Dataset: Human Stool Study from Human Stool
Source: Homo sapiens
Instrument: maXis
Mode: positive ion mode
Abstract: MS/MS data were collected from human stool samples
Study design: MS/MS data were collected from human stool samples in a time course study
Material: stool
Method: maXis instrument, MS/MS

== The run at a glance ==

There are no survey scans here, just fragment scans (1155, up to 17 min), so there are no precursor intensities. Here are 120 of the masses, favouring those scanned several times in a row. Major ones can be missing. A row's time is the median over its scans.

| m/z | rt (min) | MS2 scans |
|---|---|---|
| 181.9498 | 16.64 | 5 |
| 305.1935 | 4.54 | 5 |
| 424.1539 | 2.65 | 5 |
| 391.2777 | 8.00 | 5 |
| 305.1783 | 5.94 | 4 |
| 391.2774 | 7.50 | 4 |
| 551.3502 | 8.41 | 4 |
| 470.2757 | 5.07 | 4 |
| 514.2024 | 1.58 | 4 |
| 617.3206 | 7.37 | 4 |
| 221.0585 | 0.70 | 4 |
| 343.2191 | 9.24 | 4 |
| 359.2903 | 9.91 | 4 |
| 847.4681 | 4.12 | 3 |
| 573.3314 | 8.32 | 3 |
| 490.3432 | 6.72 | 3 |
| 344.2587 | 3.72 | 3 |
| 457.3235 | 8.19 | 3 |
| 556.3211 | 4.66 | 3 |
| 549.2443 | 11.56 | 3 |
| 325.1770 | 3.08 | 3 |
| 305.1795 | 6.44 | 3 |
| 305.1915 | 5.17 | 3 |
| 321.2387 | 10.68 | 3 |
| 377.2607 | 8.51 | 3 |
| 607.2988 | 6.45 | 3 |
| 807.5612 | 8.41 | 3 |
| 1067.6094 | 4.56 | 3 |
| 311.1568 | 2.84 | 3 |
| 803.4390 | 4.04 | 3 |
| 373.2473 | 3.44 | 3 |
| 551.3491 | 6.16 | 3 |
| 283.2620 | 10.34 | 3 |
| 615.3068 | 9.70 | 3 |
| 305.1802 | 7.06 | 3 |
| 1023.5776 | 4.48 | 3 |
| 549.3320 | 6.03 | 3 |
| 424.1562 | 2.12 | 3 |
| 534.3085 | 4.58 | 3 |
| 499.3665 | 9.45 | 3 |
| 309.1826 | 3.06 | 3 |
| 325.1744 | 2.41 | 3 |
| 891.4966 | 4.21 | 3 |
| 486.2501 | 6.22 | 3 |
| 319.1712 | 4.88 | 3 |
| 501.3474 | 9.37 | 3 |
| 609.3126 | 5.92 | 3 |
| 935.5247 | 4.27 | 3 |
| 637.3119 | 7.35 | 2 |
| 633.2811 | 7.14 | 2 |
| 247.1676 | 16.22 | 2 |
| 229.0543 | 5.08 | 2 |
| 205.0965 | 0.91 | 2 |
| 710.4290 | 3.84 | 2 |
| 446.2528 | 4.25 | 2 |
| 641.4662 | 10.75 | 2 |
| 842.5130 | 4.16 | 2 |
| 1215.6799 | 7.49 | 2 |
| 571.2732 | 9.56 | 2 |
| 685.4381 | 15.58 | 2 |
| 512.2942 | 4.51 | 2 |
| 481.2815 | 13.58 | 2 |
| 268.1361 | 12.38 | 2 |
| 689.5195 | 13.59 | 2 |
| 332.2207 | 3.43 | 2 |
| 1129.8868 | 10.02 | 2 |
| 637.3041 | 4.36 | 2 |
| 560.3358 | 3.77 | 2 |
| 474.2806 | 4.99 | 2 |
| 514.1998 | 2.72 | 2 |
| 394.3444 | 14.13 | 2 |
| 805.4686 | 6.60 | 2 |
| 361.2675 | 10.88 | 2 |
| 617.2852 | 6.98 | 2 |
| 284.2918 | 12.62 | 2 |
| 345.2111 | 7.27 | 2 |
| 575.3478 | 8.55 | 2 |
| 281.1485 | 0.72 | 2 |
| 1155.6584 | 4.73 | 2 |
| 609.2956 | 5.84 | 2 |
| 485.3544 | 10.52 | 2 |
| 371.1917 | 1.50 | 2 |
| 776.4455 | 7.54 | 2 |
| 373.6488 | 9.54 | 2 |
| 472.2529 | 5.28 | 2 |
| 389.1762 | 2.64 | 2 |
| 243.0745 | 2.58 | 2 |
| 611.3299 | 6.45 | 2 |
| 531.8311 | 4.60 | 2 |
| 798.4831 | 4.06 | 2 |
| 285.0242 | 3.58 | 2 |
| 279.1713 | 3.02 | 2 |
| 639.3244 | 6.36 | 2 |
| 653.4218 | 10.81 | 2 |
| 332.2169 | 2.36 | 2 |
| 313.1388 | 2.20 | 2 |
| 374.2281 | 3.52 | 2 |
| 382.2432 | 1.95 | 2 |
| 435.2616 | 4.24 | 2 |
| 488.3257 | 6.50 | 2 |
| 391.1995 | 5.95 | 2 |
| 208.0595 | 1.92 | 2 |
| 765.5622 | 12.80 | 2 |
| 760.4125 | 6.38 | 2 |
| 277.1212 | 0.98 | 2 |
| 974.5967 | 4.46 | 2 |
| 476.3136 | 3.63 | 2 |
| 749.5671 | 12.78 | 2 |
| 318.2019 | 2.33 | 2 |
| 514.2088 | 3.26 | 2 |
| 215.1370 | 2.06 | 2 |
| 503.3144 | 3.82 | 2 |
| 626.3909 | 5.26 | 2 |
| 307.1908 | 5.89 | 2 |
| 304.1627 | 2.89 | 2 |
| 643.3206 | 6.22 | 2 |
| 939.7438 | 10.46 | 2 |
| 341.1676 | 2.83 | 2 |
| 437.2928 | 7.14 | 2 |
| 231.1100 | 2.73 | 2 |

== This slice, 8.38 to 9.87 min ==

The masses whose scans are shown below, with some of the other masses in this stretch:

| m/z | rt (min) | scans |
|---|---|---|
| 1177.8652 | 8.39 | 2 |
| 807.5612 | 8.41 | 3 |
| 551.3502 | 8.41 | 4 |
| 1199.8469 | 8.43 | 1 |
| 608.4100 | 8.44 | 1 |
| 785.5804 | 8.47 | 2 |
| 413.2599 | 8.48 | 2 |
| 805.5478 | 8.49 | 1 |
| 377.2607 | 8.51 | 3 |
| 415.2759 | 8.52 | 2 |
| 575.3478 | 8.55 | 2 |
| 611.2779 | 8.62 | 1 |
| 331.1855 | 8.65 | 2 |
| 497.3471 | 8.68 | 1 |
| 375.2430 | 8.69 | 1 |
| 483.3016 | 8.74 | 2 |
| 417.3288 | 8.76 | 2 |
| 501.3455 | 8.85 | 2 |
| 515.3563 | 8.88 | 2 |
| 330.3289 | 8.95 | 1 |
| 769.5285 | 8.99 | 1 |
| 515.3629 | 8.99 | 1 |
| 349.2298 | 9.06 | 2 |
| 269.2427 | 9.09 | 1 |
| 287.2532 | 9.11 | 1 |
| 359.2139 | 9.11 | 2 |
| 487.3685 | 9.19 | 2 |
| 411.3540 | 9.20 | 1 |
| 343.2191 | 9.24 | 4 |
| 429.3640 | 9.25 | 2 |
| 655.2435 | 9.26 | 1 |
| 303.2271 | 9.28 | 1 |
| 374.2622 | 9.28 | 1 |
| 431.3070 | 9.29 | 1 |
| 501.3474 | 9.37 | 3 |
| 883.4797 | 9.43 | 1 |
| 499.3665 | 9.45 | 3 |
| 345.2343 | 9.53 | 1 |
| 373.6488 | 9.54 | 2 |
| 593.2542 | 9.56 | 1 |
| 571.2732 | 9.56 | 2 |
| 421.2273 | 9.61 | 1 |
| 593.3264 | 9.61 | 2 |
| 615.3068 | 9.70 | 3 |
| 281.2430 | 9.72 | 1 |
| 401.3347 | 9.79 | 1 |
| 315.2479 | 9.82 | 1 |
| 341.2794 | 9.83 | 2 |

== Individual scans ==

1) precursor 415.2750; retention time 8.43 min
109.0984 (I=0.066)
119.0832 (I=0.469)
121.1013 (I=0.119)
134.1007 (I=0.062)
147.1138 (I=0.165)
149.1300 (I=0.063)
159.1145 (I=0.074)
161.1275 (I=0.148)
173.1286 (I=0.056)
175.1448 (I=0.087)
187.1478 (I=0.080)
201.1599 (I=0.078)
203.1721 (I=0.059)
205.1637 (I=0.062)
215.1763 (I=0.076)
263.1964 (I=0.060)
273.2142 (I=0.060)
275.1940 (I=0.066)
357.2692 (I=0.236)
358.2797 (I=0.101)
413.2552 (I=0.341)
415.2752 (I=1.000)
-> Tentative composition C24H38NaO4+. What was isolated is the M+2 isotope of that ion. Confidence 0.56.

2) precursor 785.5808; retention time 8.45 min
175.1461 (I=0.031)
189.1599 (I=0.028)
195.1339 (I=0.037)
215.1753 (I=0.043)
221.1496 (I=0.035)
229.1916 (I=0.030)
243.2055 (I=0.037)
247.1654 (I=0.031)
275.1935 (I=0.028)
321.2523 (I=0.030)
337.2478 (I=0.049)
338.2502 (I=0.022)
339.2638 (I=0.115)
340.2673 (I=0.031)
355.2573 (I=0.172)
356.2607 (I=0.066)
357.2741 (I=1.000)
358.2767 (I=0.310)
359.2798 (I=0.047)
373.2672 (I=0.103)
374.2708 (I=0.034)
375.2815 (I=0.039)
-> Tentative composition C48H79O8+. What was isolated is the M+2 isotope of that ion.

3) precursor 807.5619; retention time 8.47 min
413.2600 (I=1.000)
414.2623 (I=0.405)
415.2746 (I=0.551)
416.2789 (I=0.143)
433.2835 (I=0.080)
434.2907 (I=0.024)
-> Composition C48H80NaO8+; not identified further. Some main peaks are unassigned, so the spectrum may be mixed.

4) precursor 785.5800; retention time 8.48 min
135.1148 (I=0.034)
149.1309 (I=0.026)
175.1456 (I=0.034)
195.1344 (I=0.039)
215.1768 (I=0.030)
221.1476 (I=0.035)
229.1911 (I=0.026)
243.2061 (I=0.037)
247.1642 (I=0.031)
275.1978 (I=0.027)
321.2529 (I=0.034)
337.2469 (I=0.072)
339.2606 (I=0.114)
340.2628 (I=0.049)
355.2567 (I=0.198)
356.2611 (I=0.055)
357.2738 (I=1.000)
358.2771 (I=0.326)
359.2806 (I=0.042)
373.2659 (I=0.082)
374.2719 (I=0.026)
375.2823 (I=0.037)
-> Tentative composition C48H79O8+. What was isolated is the M+2 isotope of that ion.

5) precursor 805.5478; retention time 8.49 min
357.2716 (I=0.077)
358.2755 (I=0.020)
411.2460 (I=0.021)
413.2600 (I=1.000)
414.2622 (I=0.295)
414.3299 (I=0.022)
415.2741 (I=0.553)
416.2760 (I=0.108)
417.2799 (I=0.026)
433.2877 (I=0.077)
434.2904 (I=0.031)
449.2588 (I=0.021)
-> Tentative composition C48H78NaO8+. This ion alone may not settle the call. Some main peaks are unassigned, so the spectrum may be mixed.

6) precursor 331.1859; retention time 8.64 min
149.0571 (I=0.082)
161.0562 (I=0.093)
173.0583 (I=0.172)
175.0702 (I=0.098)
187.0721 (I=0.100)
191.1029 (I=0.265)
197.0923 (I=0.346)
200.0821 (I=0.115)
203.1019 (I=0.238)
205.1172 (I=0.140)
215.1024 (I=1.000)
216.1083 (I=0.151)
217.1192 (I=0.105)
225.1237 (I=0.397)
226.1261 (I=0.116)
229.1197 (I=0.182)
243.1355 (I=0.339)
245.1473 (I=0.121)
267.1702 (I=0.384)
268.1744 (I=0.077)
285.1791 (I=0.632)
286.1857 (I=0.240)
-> Tentative composition C20H27O4+. This scan alone may not settle the call. Some main peaks are unassigned, so the spectrum may be mixed.

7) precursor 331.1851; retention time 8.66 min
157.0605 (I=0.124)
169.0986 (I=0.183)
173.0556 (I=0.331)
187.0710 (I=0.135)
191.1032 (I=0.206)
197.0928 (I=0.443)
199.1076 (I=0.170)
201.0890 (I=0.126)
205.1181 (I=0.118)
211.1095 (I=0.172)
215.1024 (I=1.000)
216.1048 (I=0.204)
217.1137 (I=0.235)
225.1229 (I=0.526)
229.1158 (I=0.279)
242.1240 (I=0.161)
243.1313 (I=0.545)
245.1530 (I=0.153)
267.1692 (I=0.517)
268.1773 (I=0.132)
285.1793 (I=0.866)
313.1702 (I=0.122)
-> Tentative formulas, best first: C15H27N2O6+ 0.73. Top candidate: [M+H]+ of C15H26N2O6. Under C15H27N2O6+: fragment formulas: 285.1793 C14H25N2O4+, 267.1692 C14H23N2O3+, 243.1313 C11H19N2O4+, 229.1158 C10H17N2O4+, 225.1229 C11H17N2O3+, 215.1024 C9H15N2O4+, 211.1095 C10H15N2O3+, 205.1181 C8H17N2O4+, 199.1076 C9H15N2O3+, 197.0928 C9H13N2O3+, 191.1032 C7H15N2O4+, 187.0710 C7H11N2O4+, 173.0556 C6H9N2O4+, 169.0986 C8H13N2O2+, 157.0605 C6H9N2O3+. Precursor loses CH2O2 to 285.1793, CH2O2 + H2O to 267.1692.

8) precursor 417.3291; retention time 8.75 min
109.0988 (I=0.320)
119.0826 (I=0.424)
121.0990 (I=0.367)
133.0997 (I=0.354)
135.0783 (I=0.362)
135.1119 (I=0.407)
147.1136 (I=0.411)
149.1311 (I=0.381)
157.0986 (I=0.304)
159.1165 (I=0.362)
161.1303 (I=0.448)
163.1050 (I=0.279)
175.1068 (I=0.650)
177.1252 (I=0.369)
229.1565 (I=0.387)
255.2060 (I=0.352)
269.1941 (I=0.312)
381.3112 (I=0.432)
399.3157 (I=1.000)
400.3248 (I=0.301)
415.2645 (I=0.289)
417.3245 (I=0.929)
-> Precursor loses H2O to 399.3157, 2 H2O to 381.3112.

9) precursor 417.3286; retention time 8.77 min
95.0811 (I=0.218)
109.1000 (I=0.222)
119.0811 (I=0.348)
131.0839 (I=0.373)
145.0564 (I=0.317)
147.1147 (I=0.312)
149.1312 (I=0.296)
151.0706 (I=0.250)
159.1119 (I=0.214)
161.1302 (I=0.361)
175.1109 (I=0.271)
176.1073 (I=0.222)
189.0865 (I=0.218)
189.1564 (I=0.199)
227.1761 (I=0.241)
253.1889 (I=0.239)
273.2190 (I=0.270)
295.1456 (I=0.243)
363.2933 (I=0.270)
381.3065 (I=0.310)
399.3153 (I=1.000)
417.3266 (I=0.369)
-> Precursor loses H2O to 399.3153, 2 H2O to 381.3065.

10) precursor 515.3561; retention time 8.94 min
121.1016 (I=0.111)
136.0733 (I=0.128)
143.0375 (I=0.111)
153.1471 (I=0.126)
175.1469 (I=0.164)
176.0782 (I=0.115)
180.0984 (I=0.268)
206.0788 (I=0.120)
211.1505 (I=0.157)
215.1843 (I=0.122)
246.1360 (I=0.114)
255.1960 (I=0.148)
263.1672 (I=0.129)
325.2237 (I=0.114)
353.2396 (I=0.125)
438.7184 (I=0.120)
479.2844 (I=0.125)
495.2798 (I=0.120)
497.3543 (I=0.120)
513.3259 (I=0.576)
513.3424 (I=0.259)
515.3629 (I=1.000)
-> Unknown.

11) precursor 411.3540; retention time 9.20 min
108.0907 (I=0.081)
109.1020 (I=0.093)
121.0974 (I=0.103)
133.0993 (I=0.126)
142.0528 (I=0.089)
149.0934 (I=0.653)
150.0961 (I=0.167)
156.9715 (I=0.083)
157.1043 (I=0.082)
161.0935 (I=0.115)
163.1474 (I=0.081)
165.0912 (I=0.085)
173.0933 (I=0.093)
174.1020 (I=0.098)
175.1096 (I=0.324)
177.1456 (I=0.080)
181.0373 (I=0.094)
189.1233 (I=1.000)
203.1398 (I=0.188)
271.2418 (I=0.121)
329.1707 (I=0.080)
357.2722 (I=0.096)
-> Tentatively the lipid FA 18:1 amide of lysine (C24H46N2O3, [M+H]+). This scan alone may not settle the call. Confidence 0.68.
Peaks: 109.1020 = C8H13+; 121.0974 = C4H13N2O2+; 133.0993 = C10H13+; 149.0934 = C5H13N2O3+; 161.0935 = C6H13N2O3+; 163.1474 = C12H19+; 165.0912 = C10H13O2+; 173.0933 = C7H13N2O3+; 175.1096 = C7H15N2O3+; 189.1233 = C8H17N2O3+; 203.1398 = C9H19N2O3+

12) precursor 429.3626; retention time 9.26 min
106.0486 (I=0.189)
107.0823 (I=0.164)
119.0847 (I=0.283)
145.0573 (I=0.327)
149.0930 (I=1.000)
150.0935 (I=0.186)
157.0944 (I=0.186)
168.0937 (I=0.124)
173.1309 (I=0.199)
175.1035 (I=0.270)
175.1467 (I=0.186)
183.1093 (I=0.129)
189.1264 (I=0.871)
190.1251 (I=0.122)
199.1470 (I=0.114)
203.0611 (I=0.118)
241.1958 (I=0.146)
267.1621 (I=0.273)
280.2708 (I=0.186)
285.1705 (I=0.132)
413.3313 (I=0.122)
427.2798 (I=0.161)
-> Fragments with one fitting formula: 106.0486 C3H8NO3+.

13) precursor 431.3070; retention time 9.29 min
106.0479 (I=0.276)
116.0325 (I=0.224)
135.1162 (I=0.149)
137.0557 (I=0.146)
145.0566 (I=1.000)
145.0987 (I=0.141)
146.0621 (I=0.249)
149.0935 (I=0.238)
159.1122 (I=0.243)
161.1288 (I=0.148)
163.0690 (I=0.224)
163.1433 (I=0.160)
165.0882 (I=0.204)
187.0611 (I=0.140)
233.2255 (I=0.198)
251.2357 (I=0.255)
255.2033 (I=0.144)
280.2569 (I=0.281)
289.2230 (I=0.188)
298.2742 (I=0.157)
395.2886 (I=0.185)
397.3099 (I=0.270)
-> Likely formula C22H42N2O6 ([M+H]+, ion C22H43N2O6+). Confidence 0.85. Class: Carboxylic acids and derivatives. This scan alone may not settle the call.
Chance of each structure for C22H42N2O6 [M+H]+: N-3-hydroxy-13-methyl-hexadecanoyl glycyl-serine, CC(C)CCCCCCCCCCCC(O)CC(=O)NCC(=O)NC(CO)C(=O)O, p=0.24; CCCCCCCCCCCCCCC(O)CC(=O)NCC(=O)NC(CO)C(=O)O (in silico), p=0.04; not listed, p=0.72
Peaks: 116.0325 = C4H6NO3+; 135.1162 = C10H15+; 137.0557 = C3H9N2O4+; 145.0987 = C6H13N2O2+; 149.0935 = C5H13N2O3+; 159.1122 = C7H15N2O2+; 161.1288 = C7H17N2O2+; 163.1433 = C7H19N2O2+; 165.0882 = C5H13N2O4+; 187.0611 = C8H11O5+; 233.2255 = C17H29+; 251.2357 = C17H31O+; 298.2742 = C18H36NO2+; 395.2886 = C22H39N2O4+ (loss of 2 H2O)

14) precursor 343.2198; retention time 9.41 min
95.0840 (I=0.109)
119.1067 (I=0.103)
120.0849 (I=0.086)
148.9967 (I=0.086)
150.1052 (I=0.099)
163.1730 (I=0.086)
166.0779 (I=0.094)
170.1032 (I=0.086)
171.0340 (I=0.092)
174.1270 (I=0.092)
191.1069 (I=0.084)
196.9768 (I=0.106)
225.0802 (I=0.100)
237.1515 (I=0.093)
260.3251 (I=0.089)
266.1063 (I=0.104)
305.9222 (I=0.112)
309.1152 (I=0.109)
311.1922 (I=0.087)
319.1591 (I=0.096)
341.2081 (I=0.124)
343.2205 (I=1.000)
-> Tentative composition C20H32NaO3+. This ion alone may not settle the call.

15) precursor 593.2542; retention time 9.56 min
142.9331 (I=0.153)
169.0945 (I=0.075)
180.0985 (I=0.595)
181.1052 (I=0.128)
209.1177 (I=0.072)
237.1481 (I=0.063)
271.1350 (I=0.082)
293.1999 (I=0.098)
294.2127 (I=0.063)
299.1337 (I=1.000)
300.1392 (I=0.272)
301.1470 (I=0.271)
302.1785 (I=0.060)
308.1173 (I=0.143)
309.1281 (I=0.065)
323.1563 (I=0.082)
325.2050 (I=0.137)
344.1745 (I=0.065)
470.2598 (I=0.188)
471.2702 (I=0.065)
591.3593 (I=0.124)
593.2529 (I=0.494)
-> Tentative composition C34H38N2NaO6+. This ion alone may not settle the call. Confidence 0.62.
Peaks: 169.0945 = C6H14N2NaO2+; 180.0985 = C8H15NNaO2+; 181.1052 = C7H17O5+; 209.1177 = C12H17O3+; 271.1350 = C17H19O3+; 471.2702 = C33H36NaO+

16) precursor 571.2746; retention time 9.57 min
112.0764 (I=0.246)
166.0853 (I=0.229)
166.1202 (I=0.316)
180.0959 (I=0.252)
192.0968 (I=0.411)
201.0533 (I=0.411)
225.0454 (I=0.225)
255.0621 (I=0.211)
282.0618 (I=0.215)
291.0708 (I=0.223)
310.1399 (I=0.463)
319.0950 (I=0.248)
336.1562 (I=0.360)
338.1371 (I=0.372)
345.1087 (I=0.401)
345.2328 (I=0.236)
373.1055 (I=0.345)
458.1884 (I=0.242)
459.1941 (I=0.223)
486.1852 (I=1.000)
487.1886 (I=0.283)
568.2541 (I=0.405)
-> Likely formula C34H38N2O6 ([M+H]+, ion C34H39N2O6+). Confidence 0.81. Class: Benzodioxoles. This scan alone may not settle the call.
Chance of each structure for C34H38N2O6 [M+H]+: O=C(C1C=CC(c2ccc3c(c2)OCO3)C(C=Cc2ccc3c(c2)OCO3)C1C(=O)N1CCCCC1)N1CCCCC1, p=0.23; O=C(C1C=CC(c2ccc3c(c2)OCO3)C(C(=O)N2CCCCC2)C1C=Cc1ccc2c(c1)OCO2)N1CCCCC1, p=0.10; Pipercyclobutanamide A(rel), O=C(C=CC1C(C=Cc2ccc3c(c2)OCO3)C(C(=O)N2CCCCC2)C1c1ccc2c(c1)OCO2)N1CCCCC1, p=0.04; O=C(C=CC1C(c2ccc3c(c2)OCO3)C=CC(C(=O)N2CCCCC2)C1c1ccc2c(c1)OCO2)N1CCCCC1, p=0.04; not listed, p=0.59
Peaks: 112.0764 = C6H10NO+; 166.0853 = C9H12NO2+; 201.0533 = C12H9O3+; 255.0621 = C10H11N2O6+; 338.1371 = C20H20NO4+; 345.2328 = C24H29N2+; 373.1055 = C23H17O5+

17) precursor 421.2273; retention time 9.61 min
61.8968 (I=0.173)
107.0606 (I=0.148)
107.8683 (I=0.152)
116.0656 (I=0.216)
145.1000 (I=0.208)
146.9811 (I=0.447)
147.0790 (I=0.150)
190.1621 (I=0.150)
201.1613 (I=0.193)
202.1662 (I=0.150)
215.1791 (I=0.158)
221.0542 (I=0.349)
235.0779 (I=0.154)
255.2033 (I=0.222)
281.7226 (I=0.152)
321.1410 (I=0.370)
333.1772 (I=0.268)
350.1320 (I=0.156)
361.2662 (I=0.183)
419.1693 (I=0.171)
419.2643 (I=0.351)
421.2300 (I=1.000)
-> Tentative composition C18H39NaO7P+. This scan alone may not settle the call.

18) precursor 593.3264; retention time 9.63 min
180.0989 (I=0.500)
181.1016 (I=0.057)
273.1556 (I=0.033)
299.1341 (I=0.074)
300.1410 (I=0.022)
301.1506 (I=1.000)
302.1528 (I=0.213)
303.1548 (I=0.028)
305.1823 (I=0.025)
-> Composition C33H45N4O6+; not identified further. Confidence 0.94. Class: Tetrapyrroles and derivatives. This scan alone may not settle the call.
Peaks: 180.0989 = C5H14N3O4+; 299.1341 = C12H19N4O5+; 301.1506 = C12H21N4O5+

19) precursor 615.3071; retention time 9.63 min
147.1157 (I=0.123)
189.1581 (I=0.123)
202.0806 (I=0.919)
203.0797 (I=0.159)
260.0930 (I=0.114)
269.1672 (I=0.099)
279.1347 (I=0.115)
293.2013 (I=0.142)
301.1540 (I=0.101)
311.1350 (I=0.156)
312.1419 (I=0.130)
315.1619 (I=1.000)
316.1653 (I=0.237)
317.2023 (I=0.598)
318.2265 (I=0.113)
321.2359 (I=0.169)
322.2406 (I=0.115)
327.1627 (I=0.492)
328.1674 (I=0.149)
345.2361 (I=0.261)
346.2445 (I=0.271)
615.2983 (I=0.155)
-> Likely formula C33H44N4O6 ([M+Na]+, ion C33H44N4NaO6+). This scan alone may not settle the call. Confidence 0.76.
Chance of each structure for C33H44N4O6 [M+Na]+: C=CC1=C(C)C(Cc2[nH]c(CC3=C(CCC(=O)O)C(C)C(=CC4NC(=O)C(C)C4CC)N3)c(CCC(=O)O)c2C)NC1=O, p=0.10; not listed, p=0.90
Peaks: 189.1581 = C9H21N2O2+; 260.0930 = C14H14NO4+; 269.1672 = C17H21N2O+; 318.2265 = C16H32NO5+; 346.2445 = C18H33N3NaO2+

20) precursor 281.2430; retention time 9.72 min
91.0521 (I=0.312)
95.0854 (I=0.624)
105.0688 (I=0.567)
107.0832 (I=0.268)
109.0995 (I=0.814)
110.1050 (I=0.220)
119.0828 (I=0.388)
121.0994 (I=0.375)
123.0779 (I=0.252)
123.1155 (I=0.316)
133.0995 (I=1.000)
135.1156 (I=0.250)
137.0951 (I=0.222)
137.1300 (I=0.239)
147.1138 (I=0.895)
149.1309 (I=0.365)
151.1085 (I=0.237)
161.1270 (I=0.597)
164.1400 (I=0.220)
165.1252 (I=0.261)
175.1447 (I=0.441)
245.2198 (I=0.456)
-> Unassigned.

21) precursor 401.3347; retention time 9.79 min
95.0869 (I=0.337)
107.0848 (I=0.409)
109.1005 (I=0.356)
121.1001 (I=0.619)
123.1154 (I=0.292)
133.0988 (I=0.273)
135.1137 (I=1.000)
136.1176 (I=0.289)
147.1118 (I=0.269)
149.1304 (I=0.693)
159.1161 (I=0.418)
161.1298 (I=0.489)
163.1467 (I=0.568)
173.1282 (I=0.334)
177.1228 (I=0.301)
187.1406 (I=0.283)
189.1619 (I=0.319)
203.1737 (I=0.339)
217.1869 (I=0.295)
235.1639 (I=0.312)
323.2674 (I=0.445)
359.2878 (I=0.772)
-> Tentative formulas, best first: C22H45N2O4+ 0.17. Precursor loses C3H6 to 359.2878. Fragments with one fitting formula: 95.0869 C7H11+.

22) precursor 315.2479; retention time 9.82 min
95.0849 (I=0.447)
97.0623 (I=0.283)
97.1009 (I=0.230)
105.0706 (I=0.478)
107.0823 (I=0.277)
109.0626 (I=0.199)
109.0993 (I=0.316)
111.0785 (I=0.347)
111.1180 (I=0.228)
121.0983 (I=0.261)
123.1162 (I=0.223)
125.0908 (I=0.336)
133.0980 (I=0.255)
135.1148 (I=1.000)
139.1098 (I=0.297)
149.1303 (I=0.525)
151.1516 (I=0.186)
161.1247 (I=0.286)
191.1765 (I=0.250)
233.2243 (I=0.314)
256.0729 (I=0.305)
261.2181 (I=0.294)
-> Precursor loses 3 H2O to 261.2181. Fragments with one fitting formula: 111.1180 C8H15+, 97.1009 C7H13+.

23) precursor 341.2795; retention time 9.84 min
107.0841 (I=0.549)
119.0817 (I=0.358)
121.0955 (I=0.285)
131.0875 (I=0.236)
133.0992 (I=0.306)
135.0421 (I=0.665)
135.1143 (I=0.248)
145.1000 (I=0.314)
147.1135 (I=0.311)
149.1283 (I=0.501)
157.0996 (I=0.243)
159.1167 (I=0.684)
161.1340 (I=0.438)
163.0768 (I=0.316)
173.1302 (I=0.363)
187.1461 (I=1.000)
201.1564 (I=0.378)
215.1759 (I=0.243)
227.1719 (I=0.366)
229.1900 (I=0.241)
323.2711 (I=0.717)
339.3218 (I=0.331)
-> Composition C24H37O+; not identified further. This scan alone may not settle the call. Some main peaks are unassigned, so the spectrum may be mixed.

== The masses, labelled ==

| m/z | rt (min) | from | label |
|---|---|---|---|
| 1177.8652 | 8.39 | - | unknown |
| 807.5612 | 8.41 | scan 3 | probably C48H80NaO8+ (the spectrum may be mixed) |
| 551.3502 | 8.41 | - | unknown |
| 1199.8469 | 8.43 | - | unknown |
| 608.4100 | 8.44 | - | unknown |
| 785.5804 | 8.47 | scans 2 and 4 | perhaps an isotope peak of C48H79O8+ |
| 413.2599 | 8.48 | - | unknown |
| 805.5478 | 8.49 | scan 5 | tentatively C48H78NaO8+ (the spectrum may be mixed) |
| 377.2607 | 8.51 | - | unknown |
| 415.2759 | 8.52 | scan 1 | perhaps an isotope peak of C24H38NaO4+ |
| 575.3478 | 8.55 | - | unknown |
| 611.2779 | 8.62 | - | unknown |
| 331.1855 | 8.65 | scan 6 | tentatively C20H27O4+ (the spectrum may be mixed) |
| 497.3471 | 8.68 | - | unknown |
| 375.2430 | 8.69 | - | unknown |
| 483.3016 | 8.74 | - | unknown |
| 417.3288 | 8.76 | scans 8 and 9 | unknown |
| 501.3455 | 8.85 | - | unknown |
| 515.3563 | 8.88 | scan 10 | unknown |
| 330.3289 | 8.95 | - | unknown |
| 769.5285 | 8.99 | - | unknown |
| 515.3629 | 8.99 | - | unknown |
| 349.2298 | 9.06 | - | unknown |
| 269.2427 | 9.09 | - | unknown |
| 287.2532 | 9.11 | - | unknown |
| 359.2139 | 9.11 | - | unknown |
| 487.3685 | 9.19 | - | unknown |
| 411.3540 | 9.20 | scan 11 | tentatively FA 18:1 amide of lysine, C24H46N2O3 [M+H]+ |
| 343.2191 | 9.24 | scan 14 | tentatively C20H32NaO3+ |
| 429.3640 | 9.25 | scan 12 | unknown |
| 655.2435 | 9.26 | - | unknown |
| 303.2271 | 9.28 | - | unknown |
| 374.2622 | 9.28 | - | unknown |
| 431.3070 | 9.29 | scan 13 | probably C22H42N2O6 [M+H]+ |
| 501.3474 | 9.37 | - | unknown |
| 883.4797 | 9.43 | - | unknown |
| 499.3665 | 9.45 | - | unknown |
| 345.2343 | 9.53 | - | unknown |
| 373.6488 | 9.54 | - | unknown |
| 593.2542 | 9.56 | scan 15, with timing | probably [M+Na]+ of the molecule that gives 571.2732 (C34H38N2O6) |
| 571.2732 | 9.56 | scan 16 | probably C34H38N2O6 [M+H]+ |
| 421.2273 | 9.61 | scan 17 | tentatively C18H39NaO7P+ |
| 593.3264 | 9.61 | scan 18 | probably C33H45N4O6+ |
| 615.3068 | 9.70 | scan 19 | probably C33H44N4O6 [M+Na]+ |
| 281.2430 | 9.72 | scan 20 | unknown |
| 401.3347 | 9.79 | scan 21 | unknown |
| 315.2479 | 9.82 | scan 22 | unknown |
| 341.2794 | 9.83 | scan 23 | probably C24H37O+ (the spectrum may be mixed) |

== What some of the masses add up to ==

- At 9.56 min, 2 masses probably come from one molecule, C34H38N2O6: 571.2732 [M+H]+ and 593.2542 [M+Na]+.